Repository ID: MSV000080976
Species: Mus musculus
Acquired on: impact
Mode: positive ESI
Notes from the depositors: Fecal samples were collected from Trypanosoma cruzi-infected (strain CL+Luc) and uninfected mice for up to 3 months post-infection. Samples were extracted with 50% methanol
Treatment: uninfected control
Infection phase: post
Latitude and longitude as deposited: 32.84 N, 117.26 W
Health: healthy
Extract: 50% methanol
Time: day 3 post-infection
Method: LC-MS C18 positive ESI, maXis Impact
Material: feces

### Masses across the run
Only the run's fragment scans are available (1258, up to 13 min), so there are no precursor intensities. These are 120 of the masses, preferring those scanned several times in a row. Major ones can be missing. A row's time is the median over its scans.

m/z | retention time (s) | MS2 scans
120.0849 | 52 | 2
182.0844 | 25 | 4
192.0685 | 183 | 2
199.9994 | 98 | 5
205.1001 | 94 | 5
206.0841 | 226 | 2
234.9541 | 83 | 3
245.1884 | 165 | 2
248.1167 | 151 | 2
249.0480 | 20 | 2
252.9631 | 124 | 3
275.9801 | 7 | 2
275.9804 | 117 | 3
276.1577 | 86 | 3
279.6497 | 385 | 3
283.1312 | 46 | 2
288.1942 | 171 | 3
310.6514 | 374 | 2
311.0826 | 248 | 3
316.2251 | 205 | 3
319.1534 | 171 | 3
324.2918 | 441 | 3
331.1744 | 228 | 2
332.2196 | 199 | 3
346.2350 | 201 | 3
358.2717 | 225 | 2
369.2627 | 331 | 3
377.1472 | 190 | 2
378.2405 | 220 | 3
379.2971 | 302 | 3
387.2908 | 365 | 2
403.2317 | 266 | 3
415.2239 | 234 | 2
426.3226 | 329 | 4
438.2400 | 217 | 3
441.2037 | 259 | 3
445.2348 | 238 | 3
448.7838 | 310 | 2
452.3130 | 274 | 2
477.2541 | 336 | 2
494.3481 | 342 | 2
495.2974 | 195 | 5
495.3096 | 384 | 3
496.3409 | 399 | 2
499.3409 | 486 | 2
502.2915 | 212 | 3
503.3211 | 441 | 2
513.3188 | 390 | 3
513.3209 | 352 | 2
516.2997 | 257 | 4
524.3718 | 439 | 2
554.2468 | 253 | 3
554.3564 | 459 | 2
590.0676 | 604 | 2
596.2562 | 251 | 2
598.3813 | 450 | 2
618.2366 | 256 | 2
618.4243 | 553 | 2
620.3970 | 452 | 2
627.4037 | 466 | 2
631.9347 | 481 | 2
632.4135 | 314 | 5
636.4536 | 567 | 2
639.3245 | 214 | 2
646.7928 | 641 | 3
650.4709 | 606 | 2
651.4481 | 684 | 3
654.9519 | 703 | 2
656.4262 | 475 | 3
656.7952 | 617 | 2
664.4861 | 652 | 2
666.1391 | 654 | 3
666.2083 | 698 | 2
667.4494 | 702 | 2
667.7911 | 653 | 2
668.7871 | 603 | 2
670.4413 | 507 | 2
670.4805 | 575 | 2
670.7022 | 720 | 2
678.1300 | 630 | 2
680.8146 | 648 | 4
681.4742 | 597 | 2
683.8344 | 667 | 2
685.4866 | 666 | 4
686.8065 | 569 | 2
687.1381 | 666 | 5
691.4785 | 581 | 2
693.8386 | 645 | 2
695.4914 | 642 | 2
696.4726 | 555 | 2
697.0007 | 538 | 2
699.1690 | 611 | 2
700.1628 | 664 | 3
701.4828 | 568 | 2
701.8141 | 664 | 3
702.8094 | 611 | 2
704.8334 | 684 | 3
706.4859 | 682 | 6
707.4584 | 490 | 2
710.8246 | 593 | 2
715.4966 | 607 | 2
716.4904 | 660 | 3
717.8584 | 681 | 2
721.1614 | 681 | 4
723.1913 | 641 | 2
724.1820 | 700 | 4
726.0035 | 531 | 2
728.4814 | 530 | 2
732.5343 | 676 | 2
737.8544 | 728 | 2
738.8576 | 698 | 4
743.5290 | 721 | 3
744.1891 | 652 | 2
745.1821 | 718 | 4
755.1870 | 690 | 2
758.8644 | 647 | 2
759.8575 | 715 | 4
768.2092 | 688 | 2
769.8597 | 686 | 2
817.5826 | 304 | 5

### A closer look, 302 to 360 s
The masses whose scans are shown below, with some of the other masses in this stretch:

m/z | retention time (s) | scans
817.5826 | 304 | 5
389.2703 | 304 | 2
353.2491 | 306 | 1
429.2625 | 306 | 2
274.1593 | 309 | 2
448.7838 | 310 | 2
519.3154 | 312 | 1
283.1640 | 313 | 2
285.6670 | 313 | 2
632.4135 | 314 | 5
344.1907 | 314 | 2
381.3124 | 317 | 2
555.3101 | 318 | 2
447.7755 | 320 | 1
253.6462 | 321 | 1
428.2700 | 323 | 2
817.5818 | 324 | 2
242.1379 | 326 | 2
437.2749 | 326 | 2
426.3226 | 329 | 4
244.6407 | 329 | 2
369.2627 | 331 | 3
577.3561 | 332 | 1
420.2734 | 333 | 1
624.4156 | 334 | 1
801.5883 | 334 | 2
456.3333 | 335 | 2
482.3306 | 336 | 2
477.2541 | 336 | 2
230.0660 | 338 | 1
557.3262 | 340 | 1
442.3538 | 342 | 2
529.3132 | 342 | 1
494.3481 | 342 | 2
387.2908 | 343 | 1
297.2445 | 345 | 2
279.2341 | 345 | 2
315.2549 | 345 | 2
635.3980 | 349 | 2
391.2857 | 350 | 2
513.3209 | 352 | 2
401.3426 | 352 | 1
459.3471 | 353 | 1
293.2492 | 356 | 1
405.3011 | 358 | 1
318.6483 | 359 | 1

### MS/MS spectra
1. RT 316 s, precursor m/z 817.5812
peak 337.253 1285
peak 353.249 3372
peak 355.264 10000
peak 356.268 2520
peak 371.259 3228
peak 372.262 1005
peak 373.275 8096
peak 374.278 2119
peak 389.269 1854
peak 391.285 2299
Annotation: The ion is C48H81O10+. A better scan would help confirm this.

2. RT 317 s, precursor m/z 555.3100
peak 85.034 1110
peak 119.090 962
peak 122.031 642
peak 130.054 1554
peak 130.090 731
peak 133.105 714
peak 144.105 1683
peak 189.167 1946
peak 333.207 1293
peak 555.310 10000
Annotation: No formula scored well. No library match.

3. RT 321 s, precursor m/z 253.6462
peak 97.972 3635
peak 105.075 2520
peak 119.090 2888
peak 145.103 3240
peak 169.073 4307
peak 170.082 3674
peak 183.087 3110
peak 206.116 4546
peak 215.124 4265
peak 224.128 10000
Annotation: No formula scored well. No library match.

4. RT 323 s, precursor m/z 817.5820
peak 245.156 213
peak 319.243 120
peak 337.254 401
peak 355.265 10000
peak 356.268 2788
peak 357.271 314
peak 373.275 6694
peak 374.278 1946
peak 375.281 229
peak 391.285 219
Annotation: Ion formula probably C48H81O10+.

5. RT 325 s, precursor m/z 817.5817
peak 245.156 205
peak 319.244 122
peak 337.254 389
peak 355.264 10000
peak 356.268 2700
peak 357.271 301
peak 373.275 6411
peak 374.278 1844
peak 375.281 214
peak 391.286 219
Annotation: The ion is C48H81O10+. A better scan would help confirm this.

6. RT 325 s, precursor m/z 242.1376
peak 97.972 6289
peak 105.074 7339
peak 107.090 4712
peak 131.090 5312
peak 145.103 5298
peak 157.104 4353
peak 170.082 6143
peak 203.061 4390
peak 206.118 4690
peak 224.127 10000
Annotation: Ion formula probably C12H20NO4+. A better scan would help confirm this. Some main peaks are unassigned, so the spectrum may be mixed.

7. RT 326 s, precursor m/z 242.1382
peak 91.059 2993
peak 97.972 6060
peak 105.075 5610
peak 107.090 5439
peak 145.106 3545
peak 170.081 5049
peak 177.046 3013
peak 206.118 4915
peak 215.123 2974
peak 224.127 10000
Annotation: Ion formula probably C12H20NO4+. A better scan would help confirm this. Some main peaks are unassigned, so the spectrum may be mixed.

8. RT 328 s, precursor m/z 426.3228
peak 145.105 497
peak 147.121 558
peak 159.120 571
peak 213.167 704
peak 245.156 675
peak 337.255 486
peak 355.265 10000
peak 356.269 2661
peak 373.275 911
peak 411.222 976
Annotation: [M+NH4]+ of C24H40O5; probably cholic acid, CC(CCC(=O)O)C1CCC2C3C(O)CC4CC(O)CCC4(C)C3CC(O)C12C or a near isomer. A better scan would help confirm this. Estimated probability 0.72.
Assigned peaks:
  m/z 373.275 C24H37O3+ (loss of 2 H2O + NH3)
  m/z 355.265 C24H35O2+
  m/z 337.255 C24H33O+
  m/z 213.167 C16H21+
Structure candidates for C24H40O5 [M+NH4]+, most likely first:
  cholic acid, CC(CCC(=O)O)C1CCC2C3C(O)CC4CC(O)CCC4(C)C3CC(O)C12C 0.10
  1,3,12-Trihydroxycholan-24-oic acid, CC(CCC(=O)O)C1CCC2C3CCC4CC(O)CC(O)C4(C)C3CC(O)C12C 0.05
  CC(CCC(=O)O)C1CC(O)C2C3CCC4CC(O)CCC4(C)C3C(O)CC12C 0.03
  not listed 0.82

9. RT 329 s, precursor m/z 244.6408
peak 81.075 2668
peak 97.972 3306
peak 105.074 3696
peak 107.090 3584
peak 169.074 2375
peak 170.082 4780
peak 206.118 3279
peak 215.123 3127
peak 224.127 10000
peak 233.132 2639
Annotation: No formula scored well. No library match.

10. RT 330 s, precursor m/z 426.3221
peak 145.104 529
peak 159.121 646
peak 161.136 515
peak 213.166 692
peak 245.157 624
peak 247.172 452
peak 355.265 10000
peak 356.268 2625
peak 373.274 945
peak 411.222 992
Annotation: [M+NH4]+ of C24H40O5; probably cholic acid, CC(CCC(=O)O)C1CCC2C3C(O)CC4CC(O)CCC4(C)C3CC(O)C12C or a near isomer. A better scan would help confirm this. Estimated probability 0.72.
Assigned peaks:
  m/z 355.265 C24H35O2+
  m/z 213.166 C16H21+
Structure candidates for C24H40O5 [M+NH4]+, most likely first:
  cholic acid, CC(CCC(=O)O)C1CCC2C3C(O)CC4CC(O)CCC4(C)C3CC(O)C12C 0.10
  1,3,12-Trihydroxycholan-24-oic acid, CC(CCC(=O)O)C1CCC2C3CCC4CC(O)CC(O)C4(C)C3CC(O)C12C 0.05
  CC(CCC(=O)O)C1CC(O)C2C3CCC4CC(O)CCC4(C)C3C(O)CC12C 0.03
  not listed 0.82

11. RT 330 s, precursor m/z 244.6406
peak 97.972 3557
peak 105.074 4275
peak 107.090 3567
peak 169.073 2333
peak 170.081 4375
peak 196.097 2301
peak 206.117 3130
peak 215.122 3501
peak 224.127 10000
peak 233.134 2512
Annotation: No formula scored well. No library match.

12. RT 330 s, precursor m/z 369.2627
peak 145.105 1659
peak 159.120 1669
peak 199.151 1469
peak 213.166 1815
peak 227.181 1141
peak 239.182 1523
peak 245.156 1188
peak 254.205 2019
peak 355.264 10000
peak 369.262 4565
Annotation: Ion formula probably C21H37O5+. Another ion of the same compound would help confirm this. Some main peaks are unassigned, so the spectrum may be mixed.

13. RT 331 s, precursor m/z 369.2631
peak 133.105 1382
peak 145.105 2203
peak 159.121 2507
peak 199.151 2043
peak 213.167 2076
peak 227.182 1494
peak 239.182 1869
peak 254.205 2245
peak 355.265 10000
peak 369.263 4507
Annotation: Ion formula probably C21H37O5+. Another ion of the same compound would help confirm this. Some main peaks are unassigned, so the spectrum may be mixed.

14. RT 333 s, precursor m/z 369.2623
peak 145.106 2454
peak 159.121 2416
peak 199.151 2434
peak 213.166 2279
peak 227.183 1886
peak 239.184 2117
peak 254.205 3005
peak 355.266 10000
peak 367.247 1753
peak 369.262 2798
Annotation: Ion formula probably C21H37O5+. Another ion of the same compound would help confirm this. Some main peaks are unassigned, so the spectrum may be mixed.

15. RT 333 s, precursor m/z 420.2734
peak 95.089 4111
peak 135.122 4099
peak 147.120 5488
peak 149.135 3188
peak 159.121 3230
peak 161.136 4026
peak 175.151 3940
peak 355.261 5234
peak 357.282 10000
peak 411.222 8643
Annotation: No formula scored well. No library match.

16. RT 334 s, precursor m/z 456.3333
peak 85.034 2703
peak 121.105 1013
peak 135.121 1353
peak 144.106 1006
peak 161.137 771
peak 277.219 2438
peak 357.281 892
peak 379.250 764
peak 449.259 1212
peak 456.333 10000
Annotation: Ion formula probably C25H46NO6+.

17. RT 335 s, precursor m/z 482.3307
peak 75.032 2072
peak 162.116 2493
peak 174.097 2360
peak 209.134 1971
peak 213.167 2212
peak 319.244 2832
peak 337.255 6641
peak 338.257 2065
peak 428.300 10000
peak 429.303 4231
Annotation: Tentatively CSCCNC(=O)CCC(C)C1CCC2C3C(O)CC4CC(O)CCC4(C)C3CC(O)C12C (C27H47NO4S, [M+H]+). Estimated probability 0.52.
Assigned peaks:
  m/z 337.255 C24H33O+
  m/z 319.244 C24H31+
  m/z 213.167 C16H21+
  m/z 209.134 C16H17+
  m/z 174.097 C8H16NOS+
Structure candidates for C27H47NO4S [M+H]+, most likely first:
  CSCCNC(=O)CCC(C)C1CCC2C3C(O)CC4CC(O)CCC4(C)C3CC(O)C12C 0.52
  CSCCNC(=O)CCC(C)C1CCC2C3C(O)C(O)C4CC(O)CCC4(C)C3CCC12C 0.09
  not listed 0.39

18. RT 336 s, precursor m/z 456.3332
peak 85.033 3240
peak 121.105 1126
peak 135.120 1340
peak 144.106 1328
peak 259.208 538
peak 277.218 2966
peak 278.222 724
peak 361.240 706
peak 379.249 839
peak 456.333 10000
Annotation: Ion formula probably C25H46NO6+.

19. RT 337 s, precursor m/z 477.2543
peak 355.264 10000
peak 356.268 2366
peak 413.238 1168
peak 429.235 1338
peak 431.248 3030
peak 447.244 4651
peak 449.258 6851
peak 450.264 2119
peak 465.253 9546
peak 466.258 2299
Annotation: Ranked ion formulas (unconfirmed): C25H38N2O5P+, score 0.09. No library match.

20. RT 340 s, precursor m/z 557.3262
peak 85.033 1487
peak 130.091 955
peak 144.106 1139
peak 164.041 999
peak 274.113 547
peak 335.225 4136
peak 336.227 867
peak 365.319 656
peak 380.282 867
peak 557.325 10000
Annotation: No formula scored well. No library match.

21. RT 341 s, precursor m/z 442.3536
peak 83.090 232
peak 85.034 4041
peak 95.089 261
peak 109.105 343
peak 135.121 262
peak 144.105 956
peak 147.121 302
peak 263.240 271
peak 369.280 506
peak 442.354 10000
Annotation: Ion formula probably C25H48NO5+.

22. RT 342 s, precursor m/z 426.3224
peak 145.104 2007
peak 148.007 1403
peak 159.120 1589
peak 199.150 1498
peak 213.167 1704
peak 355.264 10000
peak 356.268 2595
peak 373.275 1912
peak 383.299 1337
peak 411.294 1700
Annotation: The ion is C24H44NO5+. A better scan would help confirm this.

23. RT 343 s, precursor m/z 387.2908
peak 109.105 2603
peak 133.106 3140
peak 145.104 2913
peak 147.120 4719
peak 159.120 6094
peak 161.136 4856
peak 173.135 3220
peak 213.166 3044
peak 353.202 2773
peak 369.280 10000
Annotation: The ion is C25H39O3+. A better scan would help confirm this. Some main peaks are unassigned, so the spectrum may be mixed.

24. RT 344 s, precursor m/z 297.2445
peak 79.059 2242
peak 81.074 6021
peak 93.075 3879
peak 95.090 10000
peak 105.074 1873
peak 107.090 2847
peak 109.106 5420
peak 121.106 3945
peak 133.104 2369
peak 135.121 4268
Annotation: The ion is C18H33O3+. A better scan would help confirm this. Some main peaks are unassigned, so the spectrum may be mixed.

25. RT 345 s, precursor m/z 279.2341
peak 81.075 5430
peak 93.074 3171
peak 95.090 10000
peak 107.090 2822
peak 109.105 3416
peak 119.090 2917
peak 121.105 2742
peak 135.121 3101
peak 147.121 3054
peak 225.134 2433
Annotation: The ion is C18H31O2+. Some main peaks are unassigned, so the spectrum may be mixed.

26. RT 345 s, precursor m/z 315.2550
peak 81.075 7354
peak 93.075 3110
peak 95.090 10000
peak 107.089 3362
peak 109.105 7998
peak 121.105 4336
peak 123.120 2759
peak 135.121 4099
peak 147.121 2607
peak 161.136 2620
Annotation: Ion C18H35O4+, likely [M+H]+ of C18H34O4; structure open. Some main peaks are unassigned, so the spectrum may be mixed.

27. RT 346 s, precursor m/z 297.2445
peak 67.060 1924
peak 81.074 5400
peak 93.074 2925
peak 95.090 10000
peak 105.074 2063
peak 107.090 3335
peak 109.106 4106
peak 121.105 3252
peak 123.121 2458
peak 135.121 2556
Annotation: Elutes with scan 26, and together they fit one molecule, C18H34O4, as [M+H]+ there and [M+H-H2O]+ here. So this ion is probably C18H33O3+.

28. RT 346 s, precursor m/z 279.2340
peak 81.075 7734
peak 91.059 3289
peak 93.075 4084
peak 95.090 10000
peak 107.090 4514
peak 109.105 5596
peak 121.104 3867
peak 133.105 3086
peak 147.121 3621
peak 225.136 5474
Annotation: Elutes with scan 26, and the two masses fit one molecule, C18H34O4, as [M+H]+ there and [M+H-2H2O]+ here. So this ion is probably C18H31O2+.

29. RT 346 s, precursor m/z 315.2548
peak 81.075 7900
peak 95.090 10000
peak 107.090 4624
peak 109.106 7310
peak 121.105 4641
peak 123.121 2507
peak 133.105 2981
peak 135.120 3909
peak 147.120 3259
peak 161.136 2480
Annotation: Ion C18H35O4+, likely [M+H]+ of C18H34O4; structure open. Some main peaks are unassigned, so the spectrum may be mixed.

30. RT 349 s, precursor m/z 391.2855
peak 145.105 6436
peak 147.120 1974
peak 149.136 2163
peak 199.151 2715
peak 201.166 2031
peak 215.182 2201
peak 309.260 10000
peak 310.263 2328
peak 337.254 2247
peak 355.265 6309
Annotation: Ion C24H39O4+, likely [M+H]+ of C24H38O4; structure open. A better scan would help confirm this. Estimated probability 0.87.
Assigned peaks:
  m/z 355.265 C24H35O2+ (loss of 2 H2O)
  m/z 309.260 C23H33+
  m/z 215.182 C16H23+ (loss of C8H16O4)
  m/z 201.166 C15H21+ (loss of C9H18O4)
  m/z 199.151 C15H19+ (loss of C9H20O4)

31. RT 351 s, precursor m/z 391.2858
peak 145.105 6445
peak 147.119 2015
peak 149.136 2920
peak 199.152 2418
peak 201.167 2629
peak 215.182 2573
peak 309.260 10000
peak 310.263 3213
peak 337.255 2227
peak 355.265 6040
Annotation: The ion is C24H39O4+. A better scan would help confirm this.

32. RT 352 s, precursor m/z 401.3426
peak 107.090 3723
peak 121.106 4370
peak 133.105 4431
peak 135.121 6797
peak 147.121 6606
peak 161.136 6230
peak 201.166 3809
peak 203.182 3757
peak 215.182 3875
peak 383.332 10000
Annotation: The ion is C27H45O2+. Some main peaks are unassigned, so the spectrum may be mixed.

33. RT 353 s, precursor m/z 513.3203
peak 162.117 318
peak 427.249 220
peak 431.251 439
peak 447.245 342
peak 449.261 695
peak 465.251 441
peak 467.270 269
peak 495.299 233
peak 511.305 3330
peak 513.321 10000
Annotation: Ion formula probably C29H46NaO6+. A better scan would help confirm this.

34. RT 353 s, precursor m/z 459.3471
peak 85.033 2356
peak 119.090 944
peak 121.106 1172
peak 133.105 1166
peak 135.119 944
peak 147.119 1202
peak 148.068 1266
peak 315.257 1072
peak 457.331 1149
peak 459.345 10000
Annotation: No formula scored well. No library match.

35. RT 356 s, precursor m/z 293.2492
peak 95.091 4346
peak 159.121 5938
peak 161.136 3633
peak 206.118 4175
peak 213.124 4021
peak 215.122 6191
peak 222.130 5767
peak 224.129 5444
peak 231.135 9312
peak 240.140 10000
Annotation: Ion formula probably C19H33O2+. A better scan would help confirm this. Some main peaks are unassigned, so the spectrum may be mixed.

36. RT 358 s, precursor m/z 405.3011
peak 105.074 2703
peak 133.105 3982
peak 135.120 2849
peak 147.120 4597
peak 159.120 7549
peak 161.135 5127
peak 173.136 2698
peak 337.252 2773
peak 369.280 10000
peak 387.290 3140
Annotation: Ion formula probably C25H41O4+. Another ion of the same compound would help confirm this. Some main peaks are unassigned, so the spectrum may be mixed.

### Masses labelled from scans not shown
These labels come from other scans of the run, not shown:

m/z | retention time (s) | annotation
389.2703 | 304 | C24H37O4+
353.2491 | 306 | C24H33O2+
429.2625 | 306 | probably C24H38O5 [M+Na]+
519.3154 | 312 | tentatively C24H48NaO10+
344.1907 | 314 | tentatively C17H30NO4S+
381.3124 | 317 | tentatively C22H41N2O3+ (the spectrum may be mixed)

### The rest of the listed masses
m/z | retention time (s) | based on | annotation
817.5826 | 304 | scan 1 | probably C48H81O10+
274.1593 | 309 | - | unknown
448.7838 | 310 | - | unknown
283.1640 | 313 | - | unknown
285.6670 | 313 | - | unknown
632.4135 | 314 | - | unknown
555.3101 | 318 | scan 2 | unknown
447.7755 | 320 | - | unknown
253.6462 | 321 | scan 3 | unknown
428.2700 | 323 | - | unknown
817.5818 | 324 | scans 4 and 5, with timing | probably [2M+H]+ of the molecule that gives 426.3226 (likely cholic acid or an isomer)
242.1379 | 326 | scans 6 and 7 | tentatively C12H20NO4+ (the spectrum may be mixed)
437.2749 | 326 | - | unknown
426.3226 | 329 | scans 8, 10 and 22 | likely cholic acid or an isomer, C24H40O5 [M+NH4]+
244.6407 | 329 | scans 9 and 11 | unknown
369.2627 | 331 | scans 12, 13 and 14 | tentatively C21H37O5+ (the spectrum may be mixed)
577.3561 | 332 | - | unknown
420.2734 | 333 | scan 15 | unknown
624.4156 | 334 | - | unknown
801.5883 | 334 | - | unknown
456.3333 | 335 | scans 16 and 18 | tentatively C25H46NO6+
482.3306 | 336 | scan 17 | tentatively CSCCNC(=O)CCC(C)C1CCC2C3C(O)CC4CC(O)CCC4(C)C3CC(O)C12C, C27H47NO4S [M+H]+
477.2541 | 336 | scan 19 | unknown
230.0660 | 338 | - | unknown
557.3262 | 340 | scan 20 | unknown
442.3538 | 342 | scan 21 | tentatively C25H48NO5+
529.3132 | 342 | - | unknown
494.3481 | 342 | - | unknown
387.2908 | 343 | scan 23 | probably C25H39O3+ (the spectrum may be mixed)
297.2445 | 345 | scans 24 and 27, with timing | probably [M+H-H2O]+ of the molecule that gives 315.2549 (C18H34O4)
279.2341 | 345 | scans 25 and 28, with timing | probably [M+H-2H2O]+ of the molecule that gives 315.2549 (C18H34O4)
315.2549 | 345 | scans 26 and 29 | probably C18H34O4 [M+H]+ (the spectrum may be mixed)
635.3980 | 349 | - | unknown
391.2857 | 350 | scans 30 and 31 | probably C24H38O4 [M+H]+
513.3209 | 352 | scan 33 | tentatively C29H46NaO6+
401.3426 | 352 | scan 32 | probably C27H45O2+ (the spectrum may be mixed)
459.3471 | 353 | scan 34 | unknown
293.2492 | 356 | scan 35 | tentatively C19H33O2+ (the spectrum may be mixed)
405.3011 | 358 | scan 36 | tentatively C25H41O4+ (the spectrum may be mixed)
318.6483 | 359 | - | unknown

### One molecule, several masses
- At 329 s, 2 masses probably come from one molecule, likely cholic acid or an isomer (C24H40O5): 426.3226 [M+NH4]+ and 817.5818 [2M+H]+.
- At 345 s, 3 masses probably come from one molecule, C18H34O4: 315.2549 [M+H]+, 297.2445 [M+H-H2O]+ and 279.2341 [M+H-2H2O]+.